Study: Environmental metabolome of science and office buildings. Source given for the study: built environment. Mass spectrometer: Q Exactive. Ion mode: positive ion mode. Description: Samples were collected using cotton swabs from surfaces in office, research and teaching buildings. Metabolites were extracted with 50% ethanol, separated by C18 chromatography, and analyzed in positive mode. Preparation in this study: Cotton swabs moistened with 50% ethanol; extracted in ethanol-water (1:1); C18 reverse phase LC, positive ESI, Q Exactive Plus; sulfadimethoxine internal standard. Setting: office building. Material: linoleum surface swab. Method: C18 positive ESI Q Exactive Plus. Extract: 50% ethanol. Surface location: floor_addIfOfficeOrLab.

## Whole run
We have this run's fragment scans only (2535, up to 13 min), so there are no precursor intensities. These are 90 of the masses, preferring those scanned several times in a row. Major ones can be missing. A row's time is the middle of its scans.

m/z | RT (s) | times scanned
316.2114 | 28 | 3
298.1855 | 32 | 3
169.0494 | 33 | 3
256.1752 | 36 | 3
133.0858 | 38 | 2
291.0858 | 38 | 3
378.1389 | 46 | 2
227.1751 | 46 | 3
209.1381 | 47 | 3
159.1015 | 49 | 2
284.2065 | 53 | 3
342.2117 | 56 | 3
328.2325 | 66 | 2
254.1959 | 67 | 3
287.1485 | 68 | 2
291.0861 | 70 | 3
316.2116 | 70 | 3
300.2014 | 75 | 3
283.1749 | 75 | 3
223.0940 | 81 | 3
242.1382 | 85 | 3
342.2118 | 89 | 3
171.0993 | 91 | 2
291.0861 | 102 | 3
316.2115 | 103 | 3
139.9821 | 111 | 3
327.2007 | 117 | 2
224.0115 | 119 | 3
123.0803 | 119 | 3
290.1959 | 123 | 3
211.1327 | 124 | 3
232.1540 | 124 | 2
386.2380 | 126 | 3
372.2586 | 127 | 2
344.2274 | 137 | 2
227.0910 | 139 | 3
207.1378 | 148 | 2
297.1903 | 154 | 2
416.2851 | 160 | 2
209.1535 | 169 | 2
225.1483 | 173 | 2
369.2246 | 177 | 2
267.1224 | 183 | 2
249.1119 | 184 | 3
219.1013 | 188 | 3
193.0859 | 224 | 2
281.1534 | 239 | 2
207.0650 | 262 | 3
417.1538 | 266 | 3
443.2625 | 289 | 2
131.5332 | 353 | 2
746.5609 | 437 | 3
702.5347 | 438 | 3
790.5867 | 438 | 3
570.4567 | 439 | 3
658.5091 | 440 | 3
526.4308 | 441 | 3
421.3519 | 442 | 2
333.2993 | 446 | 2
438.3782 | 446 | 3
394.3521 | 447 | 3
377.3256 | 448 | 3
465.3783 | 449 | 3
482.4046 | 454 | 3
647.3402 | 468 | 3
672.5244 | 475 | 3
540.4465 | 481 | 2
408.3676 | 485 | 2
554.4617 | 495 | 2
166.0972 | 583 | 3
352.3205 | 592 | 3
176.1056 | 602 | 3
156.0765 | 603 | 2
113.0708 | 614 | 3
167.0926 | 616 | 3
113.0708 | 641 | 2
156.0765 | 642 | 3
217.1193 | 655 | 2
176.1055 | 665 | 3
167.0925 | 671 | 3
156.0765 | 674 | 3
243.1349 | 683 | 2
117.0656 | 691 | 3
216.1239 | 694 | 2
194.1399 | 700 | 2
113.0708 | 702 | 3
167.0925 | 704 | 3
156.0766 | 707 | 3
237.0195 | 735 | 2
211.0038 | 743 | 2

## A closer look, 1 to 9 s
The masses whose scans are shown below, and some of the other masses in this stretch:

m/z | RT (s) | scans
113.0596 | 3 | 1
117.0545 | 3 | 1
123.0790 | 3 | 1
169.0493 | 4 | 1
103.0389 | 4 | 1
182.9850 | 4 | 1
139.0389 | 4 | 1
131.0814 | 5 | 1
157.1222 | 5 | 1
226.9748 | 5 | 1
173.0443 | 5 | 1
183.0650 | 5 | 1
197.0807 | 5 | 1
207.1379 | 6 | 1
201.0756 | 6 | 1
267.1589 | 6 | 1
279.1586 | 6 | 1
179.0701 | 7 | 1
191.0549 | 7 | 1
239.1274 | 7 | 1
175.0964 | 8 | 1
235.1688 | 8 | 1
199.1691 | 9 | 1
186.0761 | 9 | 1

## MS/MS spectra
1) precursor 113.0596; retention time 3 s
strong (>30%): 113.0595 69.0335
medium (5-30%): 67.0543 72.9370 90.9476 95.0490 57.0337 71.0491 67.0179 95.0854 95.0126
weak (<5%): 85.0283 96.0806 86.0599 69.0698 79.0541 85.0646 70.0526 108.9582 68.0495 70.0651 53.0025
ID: The ion is C6H9O2+. Confidence 1.00.
Chance of each structure for C6H10O3 [M+H-H2O]+:
- (Hydroxyethyl)methacrylate, C=C(C)C(=O)OCCO, p=14%
- other, p=86%
Peak assignments:
- 57.0337 C3H5O+ loss of C3H4O
- 67.0179 C4H3O+ loss of C2H6O
- 67.0543 C5H7+ loss of CH2O2
- 69.0335 C4H5O+ loss of C2H4O
- 69.0698 C5H9+ loss of CO2
- 71.0491 C4H7O+ loss of C2H2O
- 85.0283 C4H5O2+ loss of C2H4
- 85.0646 C5H9O+ loss of CO
- 95.0490 C6H7O+ loss of H2O
- 113.0595 C6H9O2+ (precursor)

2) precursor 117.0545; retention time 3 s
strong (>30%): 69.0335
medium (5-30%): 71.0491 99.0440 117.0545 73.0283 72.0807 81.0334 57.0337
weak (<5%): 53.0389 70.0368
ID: The ion is C5H9O3+. Confidence 1.00.
Peak assignments:
- 57.0337 C3H5O+ loss of C2H4O2
- 69.0335 C4H5O+ loss of CH4O2
- 71.0491 C4H7O+ loss of CH2O2
- 73.0283 C3H5O2+ loss of C2H4O
- 81.0334 C5H5O+ loss of 2 H2O
- 99.0440 C5H7O2+ loss of H2O
- 117.0545 C5H9O3+ (precursor)

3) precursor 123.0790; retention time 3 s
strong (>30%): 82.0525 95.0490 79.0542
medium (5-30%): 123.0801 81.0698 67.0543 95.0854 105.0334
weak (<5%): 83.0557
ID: The ion is C8H11O+. Confidence 0.92.
Peak assignments:
- 67.0543 C5H7+ loss of C3H4O
- 79.0542 C6H7+ loss of C2H4O
- 81.0698 C6H9+ loss of C2H2O
- 95.0490 C6H7O+ loss of C2H4
- 95.0854 C7H11+ loss of CO
- 123.0801 C8H11O+ (precursor)

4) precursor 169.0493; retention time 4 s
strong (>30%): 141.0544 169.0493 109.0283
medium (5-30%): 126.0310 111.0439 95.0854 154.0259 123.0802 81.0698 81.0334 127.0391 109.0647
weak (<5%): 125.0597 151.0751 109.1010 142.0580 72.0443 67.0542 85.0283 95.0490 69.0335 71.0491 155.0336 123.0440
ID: The ion is C8H9O4+. Confidence 1.00.
Peak assignments:
- 81.0334 C5H5O+ loss of C3H4O3
- 81.0698 C6H9+ loss of C2O4
- 109.0283 C6H5O2+ loss of C2H4O2
- 111.0439 C6H7O2+ loss of C2H2O2
- 125.0597 C7H9O2+ loss of CO2
- 126.0310 C6H6O3+•
- 127.0391 C6H7O3+ loss of C2H2O
- 141.0544 C7H9O3+ loss of CO
- 169.0493 C8H9O4+ (precursor)

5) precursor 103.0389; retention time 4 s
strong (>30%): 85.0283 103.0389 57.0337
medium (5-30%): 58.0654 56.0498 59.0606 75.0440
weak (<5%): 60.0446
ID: Best ion formula, uncertain: C4H7O3+. Confidence 0.58.
Peak assignments:
- 57.0337 C3H5O+ loss of CH2O2
- 75.0440 C3H7O2+ loss of CO
- 85.0283 C4H5O2+ loss of H2O
- 103.0389 C4H7O3+ (precursor)

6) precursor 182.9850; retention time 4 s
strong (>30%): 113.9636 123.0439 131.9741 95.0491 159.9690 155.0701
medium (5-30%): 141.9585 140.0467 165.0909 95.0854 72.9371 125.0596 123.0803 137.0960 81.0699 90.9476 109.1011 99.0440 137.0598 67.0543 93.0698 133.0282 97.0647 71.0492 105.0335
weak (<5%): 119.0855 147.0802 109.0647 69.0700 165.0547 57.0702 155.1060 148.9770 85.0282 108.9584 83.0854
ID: Likely iron adduct ion: FeC5H7N2O2+. A better scan would help confirm this. Confidence 0.92.

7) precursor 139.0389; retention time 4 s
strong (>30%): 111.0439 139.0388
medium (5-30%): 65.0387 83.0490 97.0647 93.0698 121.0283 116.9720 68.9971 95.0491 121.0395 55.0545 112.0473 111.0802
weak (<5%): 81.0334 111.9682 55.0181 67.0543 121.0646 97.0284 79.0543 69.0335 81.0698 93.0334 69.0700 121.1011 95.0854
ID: The ion is C7H7O3+. Confidence 1.00.
Peak assignments:
- 55.0181 C3H3O+ loss of C4H4O2
- 55.0545 C4H7+ loss of C3O3
- 65.0387 C5H5+ loss of C2H2O3
- 67.0543 C5H7+ loss of C2O3
- 68.9971 C3HO2+ loss of C4H6O
- 81.0334 C5H5O+ loss of C2H2O2
- 83.0490 C5H7O+ loss of C2O2
- 95.0491 C6H7O+ loss of CO2
- 111.0439 C6H7O2+ loss of CO
- 121.0283 C7H5O2+ loss of H2O
- 139.0388 C7H7O3+ (precursor)

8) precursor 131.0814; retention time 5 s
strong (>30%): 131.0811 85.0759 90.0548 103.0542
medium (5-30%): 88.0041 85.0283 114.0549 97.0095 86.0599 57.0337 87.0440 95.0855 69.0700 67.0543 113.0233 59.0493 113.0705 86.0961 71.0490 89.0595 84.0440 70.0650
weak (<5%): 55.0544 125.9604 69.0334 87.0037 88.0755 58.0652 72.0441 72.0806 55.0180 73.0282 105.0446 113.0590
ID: The ion is C5H11N2O2+. Confidence 1.00.
Peak assignments:
- 55.0544 C4H7+ loss of CH4N2O2
- 57.0337 C3H5O+ loss of C2H6N2O
- 58.0652 C3H8N+ loss of C2H3NO2
- 59.0493 C3H7O+ loss of C2H4N2O
- 69.0334 C4H5O+ loss of CH6N2O
- 70.0650 C4H8N+ loss of CH3NO2
- 71.0490 C4H7O+ loss of CH4N2O
- 72.0441 C3H6NO+ loss of C2H5NO
- 84.0440 C4H6NO+ loss of CH5NO
- 85.0283 C4H5O2+ loss of CH6N2
- 85.0759 C4H9N2+ loss of CH2O2
- 86.0599 C4H8NO+ loss of CH3NO
- 87.0440 C4H7O2+ loss of CH4N2
- 88.0755 C4H10NO+ loss of HNCO
- 89.0595 C4H9O2+ loss of CH2N2
- 90.0548 C3H8NO2+ loss of C2H3N
- 113.0705 C5H9N2O+ loss of H2O
- 114.0549 C5H8NO2+ loss of NH3
- 131.0811 C5H11N2O2+ (precursor)

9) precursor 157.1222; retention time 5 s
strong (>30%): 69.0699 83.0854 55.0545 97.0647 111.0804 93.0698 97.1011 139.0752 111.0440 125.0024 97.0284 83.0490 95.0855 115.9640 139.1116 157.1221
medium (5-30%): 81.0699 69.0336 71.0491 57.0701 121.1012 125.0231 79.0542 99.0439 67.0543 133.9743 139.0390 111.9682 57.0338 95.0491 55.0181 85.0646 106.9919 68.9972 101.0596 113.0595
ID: Likely formula C9H16O2 ([M+H]+, ion C9H17O2+). Confidence 0.93. Class: Lactones.
Chance of each structure for C9H16O2 [M+H]+:
- Hept-trans-2-en-1-yl acetate, CCCCC=CCOC(C)=O, p=7%
- hex-2-en-1-yl propanoate, CCCC=CCOC(=O)CC, p=6%
- Delta-nonalactone, CCCCC1CCCC(=O)O1, p=4%
- Allyl hexanoate, C=CCOC(=O)CCCCC, p=3%
- other, p=80%
Peak assignments:
- 55.0181 C3H3O+
- 55.0545 C4H7+
- 57.0338 C3H5O+
- 57.0701 C4H9+
- 67.0543 C5H7+ loss of C4H10O2
- 69.0336 C4H5O+ loss of C5H12O
- 69.0699 C5H9+ loss of C4H8O2
- 71.0491 C4H7O+ loss of C5H10O
- 79.0542 C6H7+
- 81.0699 C6H9+ loss of C3H8O2
- 83.0490 C5H7O+ loss of C4H10O
- 83.0854 C6H11+ loss of C3H6O2
- 85.0646 C5H9O+ loss of C4H8O
- 93.0698 C7H9+
- 95.0491 C6H7O+
- 95.0855 C7H11+ loss of C2H6O2
- 97.0647 C6H9O+ loss of C3H8O
- 97.1011 C7H13+ loss of C2H4O2
- 99.0439 C5H7O2+ loss of C4H10
- 101.0596 C5H9O2+ loss of C4H8
- 111.0804 C7H11O+ loss of C2H6O
- 113.0595 C6H9O2+ loss of C3H8
- 121.1012 C9H13+ loss of 2 H2O
- 139.1116 C9H15O+ loss of H2O
- 157.1221 C9H17O2+ (precursor)

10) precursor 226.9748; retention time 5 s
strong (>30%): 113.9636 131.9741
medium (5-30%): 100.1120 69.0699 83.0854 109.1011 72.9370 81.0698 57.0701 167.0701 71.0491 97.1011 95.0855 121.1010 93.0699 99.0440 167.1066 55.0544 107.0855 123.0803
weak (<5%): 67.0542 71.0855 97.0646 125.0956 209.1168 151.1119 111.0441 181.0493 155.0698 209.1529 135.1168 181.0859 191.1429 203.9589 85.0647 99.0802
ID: Likely iron adduct ion: FeC6H7N2O4+. Confidence 0.68.

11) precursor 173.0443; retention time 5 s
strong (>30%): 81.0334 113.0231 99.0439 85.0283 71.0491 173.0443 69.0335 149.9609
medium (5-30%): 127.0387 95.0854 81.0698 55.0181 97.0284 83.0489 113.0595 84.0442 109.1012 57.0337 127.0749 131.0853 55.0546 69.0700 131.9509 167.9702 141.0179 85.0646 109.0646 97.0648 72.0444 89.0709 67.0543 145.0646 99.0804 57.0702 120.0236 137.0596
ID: Best ion formula, uncertain: C7H9O5+. Confidence 0.87.
Peak assignments:
- 55.0181 C3H3O+
- 55.0546 C4H7+
- 57.0337 C3H5O+
- 57.0702 C4H9+
- 67.0543 C5H7+
- 69.0335 C4H5O+
- 71.0491 C4H7O+
- 81.0334 C5H5O+ loss of C2H4O4
- 83.0489 C5H7O+ loss of C2H2O4
- 85.0283 C4H5O2+ loss of C3H4O3
- 85.0646 C5H9O+ loss of C2O4
- 97.0284 C5H5O2+ loss of C2H4O3
- 99.0439 C5H7O2+ loss of C2H2O3
- 113.0231 C5H5O3+ loss of C2H4O2
- 127.0387 C6H7O3+ loss of CH2O2
- 141.0179 C6H5O4+ loss of CH4O
- 173.0443 C7H9O5+ (precursor)

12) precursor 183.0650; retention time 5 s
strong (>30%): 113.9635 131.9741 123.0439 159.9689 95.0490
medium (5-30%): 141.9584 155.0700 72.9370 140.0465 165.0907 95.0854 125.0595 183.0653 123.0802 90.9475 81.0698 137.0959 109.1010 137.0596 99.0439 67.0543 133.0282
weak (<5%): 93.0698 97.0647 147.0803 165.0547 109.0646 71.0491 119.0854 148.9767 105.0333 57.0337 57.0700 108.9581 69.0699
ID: Likely formula C9H10O4 ([M+H]+, ion C9H11O4+). Some main peaks are unassigned, so the spectrum may be mixed.

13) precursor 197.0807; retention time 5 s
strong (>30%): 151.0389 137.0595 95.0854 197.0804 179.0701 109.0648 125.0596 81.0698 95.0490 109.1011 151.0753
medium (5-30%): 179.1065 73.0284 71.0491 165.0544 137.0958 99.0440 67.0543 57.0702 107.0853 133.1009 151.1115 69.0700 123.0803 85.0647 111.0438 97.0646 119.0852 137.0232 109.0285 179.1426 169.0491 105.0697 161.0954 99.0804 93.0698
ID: Likely formula C10H12O4 ([M+H]+, ion C10H13O4+). Confidence 0.77.
Peak assignments:
- 57.0702 C4H9+
- 67.0543 C5H7+
- 69.0700 C5H9+
- 71.0491 C4H7O+
- 73.0284 C3H5O2+
- 81.0698 C6H9+
- 85.0647 C5H9O+
- 93.0698 C7H9+
- 95.0490 C6H7O+
- 95.0854 C7H11+
- 97.0646 C6H9O+
- 99.0440 C5H7O2+ loss of C5H6O2
- 99.0804 C6H11O+ loss of C4H2O3
- 105.0697 C8H9+ loss of C2H4O4
- 107.0853 C8H11+ loss of C2H2O4
- 109.0285 C6H5O2+ loss of C4H8O2
- 109.0648 C7H9O+ loss of C3H4O3
- 109.1011 C8H13+ loss of C2O4
- 111.0438 C6H7O2+ loss of C4H6O2
- 119.0852 C9H11+ loss of CH2O4
- 123.0803 C8H11O+ loss of C2H2O3
- 125.0596 C7H9O2+ loss of C3H4O2
- 137.0232 C7H5O3+ loss of C3H8O
- 137.0595 C8H9O2+ loss of C2H4O2
- 151.0389 C8H7O3+ loss of C2H6O
- 151.0753 C9H11O2+ loss of CH2O2
- 165.0544 C9H9O3+ loss of CH4O
- 169.0491 C8H9O4+ loss of C2H4
- 179.0701 C10H11O3+ loss of H2O
- 197.0804 C10H13O4+ (precursor)

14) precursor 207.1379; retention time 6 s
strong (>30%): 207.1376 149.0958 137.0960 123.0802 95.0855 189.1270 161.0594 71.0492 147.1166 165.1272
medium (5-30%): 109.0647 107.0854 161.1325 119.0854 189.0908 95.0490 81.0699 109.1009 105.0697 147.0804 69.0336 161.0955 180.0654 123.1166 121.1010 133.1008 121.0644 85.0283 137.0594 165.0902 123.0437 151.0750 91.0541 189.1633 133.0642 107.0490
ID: The ion is C13H19O2+. Confidence 0.99.
Peak assignments:
- 69.0336 C4H5O+
- 71.0492 C4H7O+
- 81.0699 C6H9+
- 85.0283 C4H5O2+
- 91.0541 C7H7+
- 95.0490 C6H7O+
- 95.0855 C7H11+
- 105.0697 C8H9+
- 107.0490 C7H7O+
- 107.0854 C8H11+
- 109.0647 C7H9O+ loss of C6H10O
- 109.1009 C8H13+ loss of C5H6O2
- 119.0854 C9H11+ loss of C4H8O2
- 121.0644 C8H9O+ loss of C5H10O
- 121.1010 C9H13+ loss of C4H6O2
- 123.0437 C7H7O2+ loss of C6H12
- 123.0802 C8H11O+ loss of C5H8O
- 123.1166 C9H15+ loss of C4H4O2
- 133.0642 C9H9O+ loss of C4H10O
- 133.1008 C10H13+ loss of C3H6O2
- 137.0594 C8H9O2+ loss of C5H10
- 137.0960 C9H13O+ loss of C4H6O
- 147.0804 C10H11O+ loss of C3H8O
- 147.1166 C11H15+ loss of C2H4O2
- 149.0958 C10H13O+ loss of C3H6O
- 151.0750 C9H11O2+ loss of C4H8
- 161.0955 C11H13O+ loss of C2H6O
- 161.1325 C12H17+ loss of CH2O2
- 165.0902 C10H13O2+ loss of C3H6
- 165.1272 C11H17O+ loss of C2H2O
- 189.1270 C13H17O+ loss of H2O
- 207.1376 C13H19O2+ (precursor)

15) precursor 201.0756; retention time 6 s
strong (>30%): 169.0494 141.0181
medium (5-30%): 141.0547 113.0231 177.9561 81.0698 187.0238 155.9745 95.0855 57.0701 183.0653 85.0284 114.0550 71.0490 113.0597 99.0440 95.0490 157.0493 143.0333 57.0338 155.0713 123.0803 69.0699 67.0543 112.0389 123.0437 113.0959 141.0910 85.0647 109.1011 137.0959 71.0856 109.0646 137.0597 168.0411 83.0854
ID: The ion is C9H13O5+. Confidence 0.96.
Peak assignments:
- 57.0338 C3H5O+
- 57.0701 C4H9+
- 67.0543 C5H7+
- 69.0699 C5H9+
- 71.0490 C4H7O+
- 71.0856 C5H11+
- 81.0698 C6H9+
- 83.0854 C6H11+
- 85.0284 C4H5O2+
- 85.0647 C5H9O+
- 95.0490 C6H7O+
- 95.0855 C7H11+
- 99.0440 C5H7O2+
- 109.0646 C7H9O+ loss of C2H4O4
- 113.0231 C5H5O3+ loss of C4H8O2
- 113.0597 C6H9O2+ loss of C3H4O3
- 113.0959 C7H13O+ loss of C2O4
- 123.0437 C7H7O2+ loss of C2H6O3
- 123.0803 C8H11O+ loss of CH2O4
- 137.0597 C8H9O2+ loss of CH2O2 + H2O
- 141.0181 C6H5O4+ loss of C3H8O
- 141.0547 C7H9O3+ loss of C2H4O2
- 143.0333 C6H7O4+ loss of C3H6O
- 157.0493 C7H9O4+ loss of C2H4O
- 169.0494 C8H9O4+ loss of CH4O
- 183.0653 C9H11O4+ loss of H2O

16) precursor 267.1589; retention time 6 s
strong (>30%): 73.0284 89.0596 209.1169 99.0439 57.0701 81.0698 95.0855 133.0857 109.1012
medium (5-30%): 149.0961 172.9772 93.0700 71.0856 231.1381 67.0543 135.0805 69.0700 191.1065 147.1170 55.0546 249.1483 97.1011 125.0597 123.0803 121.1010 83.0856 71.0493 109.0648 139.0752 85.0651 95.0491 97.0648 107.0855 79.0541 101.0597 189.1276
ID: The ion is C15H23O4+. Confidence 0.98.
Peak assignments:
- 55.0546 C4H7+
- 57.0701 C4H9+
- 67.0543 C5H7+
- 69.0700 C5H9+
- 71.0493 C4H7O+
- 71.0856 C5H11+
- 73.0284 C3H5O2+
- 79.0541 C6H7+
- 81.0698 C6H9+
- 83.0856 C6H11+
- 85.0651 C5H9O+
- 93.0700 C7H9+
- 95.0491 C6H7O+
- 95.0855 C7H11+
- 97.0648 C6H9O+
- 97.1011 C7H13+
- 99.0439 C5H7O2+
- 101.0597 C5H9O2+
- 107.0855 C8H11+
- 109.0648 C7H9O+
- 109.1012 C8H13+
- 121.1010 C9H13+
- 123.0803 C8H11O+
- 125.0597 C7H9O2+
- 135.0805 C9H11O+
- 139.0752 C8H11O2+
- 147.1170 C11H15+
- 149.0961 C10H13O+
- 189.1276 C13H17O+ loss of C2H6O3
- 191.1065 C12H15O2+ loss of C3H8O2
- 209.1169 C12H17O3+ loss of C3H6O
- 231.1381 C15H19O2+ loss of 2 H2O
- 249.1483 C15H21O3+ loss of H2O

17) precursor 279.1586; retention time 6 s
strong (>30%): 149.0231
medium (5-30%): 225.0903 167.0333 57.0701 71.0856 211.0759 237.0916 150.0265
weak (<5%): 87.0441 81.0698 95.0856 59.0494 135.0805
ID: Likely formula C16H22O4 ([M+H]+, ion C16H23O4+). Confidence 0.92. Class: Benzene and substituted derivatives.
Chance of each structure for C16H22O4 [M+H]+:
- 2-O-pentan-2-yl 1-O-propyl benzene-1,2-dicarboxylate, CCCOC(=O)c1ccccc1C(=O)OC(C)CCC, p=4%
- Dibutyl phthalate, CCCCOC(=O)c1ccccc1C(=O)OCCCC, p=4%
- Diisobutyl phthalate, CC(C)COC(=O)c1ccccc1C(=O)OCC(C)C, p=3%
- other, p=89%
Peak assignments:
- 57.0701 C4H9+
- 71.0856 C5H11+
- 149.0231 C8H5O3+
- 167.0333 C8H7O4+

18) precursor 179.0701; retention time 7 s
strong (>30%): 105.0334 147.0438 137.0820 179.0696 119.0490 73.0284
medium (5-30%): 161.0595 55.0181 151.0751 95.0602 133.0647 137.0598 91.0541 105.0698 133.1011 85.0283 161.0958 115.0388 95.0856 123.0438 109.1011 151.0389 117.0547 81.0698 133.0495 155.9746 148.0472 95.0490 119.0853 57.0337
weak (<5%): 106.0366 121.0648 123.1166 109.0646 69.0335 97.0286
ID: The ion is C10H11O3+. Confidence 1.00.
Peak assignments:
- 55.0181 C3H3O+
- 57.0337 C3H5O+
- 69.0335 C4H5O+
- 73.0284 C3H5O2+
- 81.0698 C6H9+ loss of C4H2O3
- 85.0283 C4H5O2+ loss of C6H6O
- 91.0541 C7H7+ loss of C3H4O3
- 95.0490 C6H7O+ loss of C4H4O2
- 95.0856 C7H11+ loss of C3O3
- 105.0334 C7H5O+ loss of C3H6O2
- 105.0698 C8H9+ loss of C2H2O3
- 109.0646 C7H9O+ loss of C3H2O2
- 115.0388 C5H7O3+ loss of C5H4
- 119.0490 C8H7O+ loss of C2H4O2
- 121.0648 C8H9O+ loss of C2H2O2
- 123.0438 C7H7O2+ loss of C3H4O
- 133.0647 C9H9O+ loss of CH2O2
- 137.0598 C8H9O2+ loss of C2H2O
- 147.0438 C9H7O2+ loss of CH4O
- 151.0389 C8H7O3+ loss of C2H4
- 151.0751 C9H11O2+ loss of CO
- 161.0595 C10H9O2+ loss of H2O
- 179.0696 C10H11O3+ (precursor)

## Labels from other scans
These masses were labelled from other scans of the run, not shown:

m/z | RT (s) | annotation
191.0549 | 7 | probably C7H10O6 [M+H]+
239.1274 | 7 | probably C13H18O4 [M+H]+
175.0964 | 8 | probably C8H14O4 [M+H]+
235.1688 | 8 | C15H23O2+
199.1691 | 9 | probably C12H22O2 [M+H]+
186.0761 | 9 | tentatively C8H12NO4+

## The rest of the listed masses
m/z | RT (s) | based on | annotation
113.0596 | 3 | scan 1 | C6H9O2+
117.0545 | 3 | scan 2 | C5H9O3+
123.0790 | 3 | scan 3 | C8H11O+
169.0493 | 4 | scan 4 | C8H9O4+
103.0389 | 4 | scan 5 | tentatively C4H7O3+
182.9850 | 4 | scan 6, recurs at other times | probably an iron adduct ion (perhaps background, or a peak's tail)
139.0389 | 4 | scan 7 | C7H7O3+
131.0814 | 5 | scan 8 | C5H11N2O2+
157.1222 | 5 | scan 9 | probably C9H16O2 [M+H]+
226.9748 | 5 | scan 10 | probably an iron adduct ion
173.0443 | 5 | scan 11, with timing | probably [M+H-H2O]+ of the molecule that gives 191.0549 (C7H10O6)
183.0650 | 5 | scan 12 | probably C9H10O4 [M+H]+ (the spectrum may be mixed)
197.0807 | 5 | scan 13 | probably C10H12O4 [M+H]+
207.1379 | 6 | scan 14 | C13H19O2+
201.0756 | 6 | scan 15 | C9H13O5+
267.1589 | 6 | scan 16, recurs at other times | C15H23O4+ (perhaps background, or a peak's tail)
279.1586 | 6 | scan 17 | probably C16H22O4 [M+H]+
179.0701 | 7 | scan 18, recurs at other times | C10H11O3+ (perhaps background, or a peak's tail)

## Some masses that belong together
- At 7 s, 2 masses probably come from one molecule, C7H10O6: 191.0549 [M+H]+ and 173.0443 [M+H-H2O]+.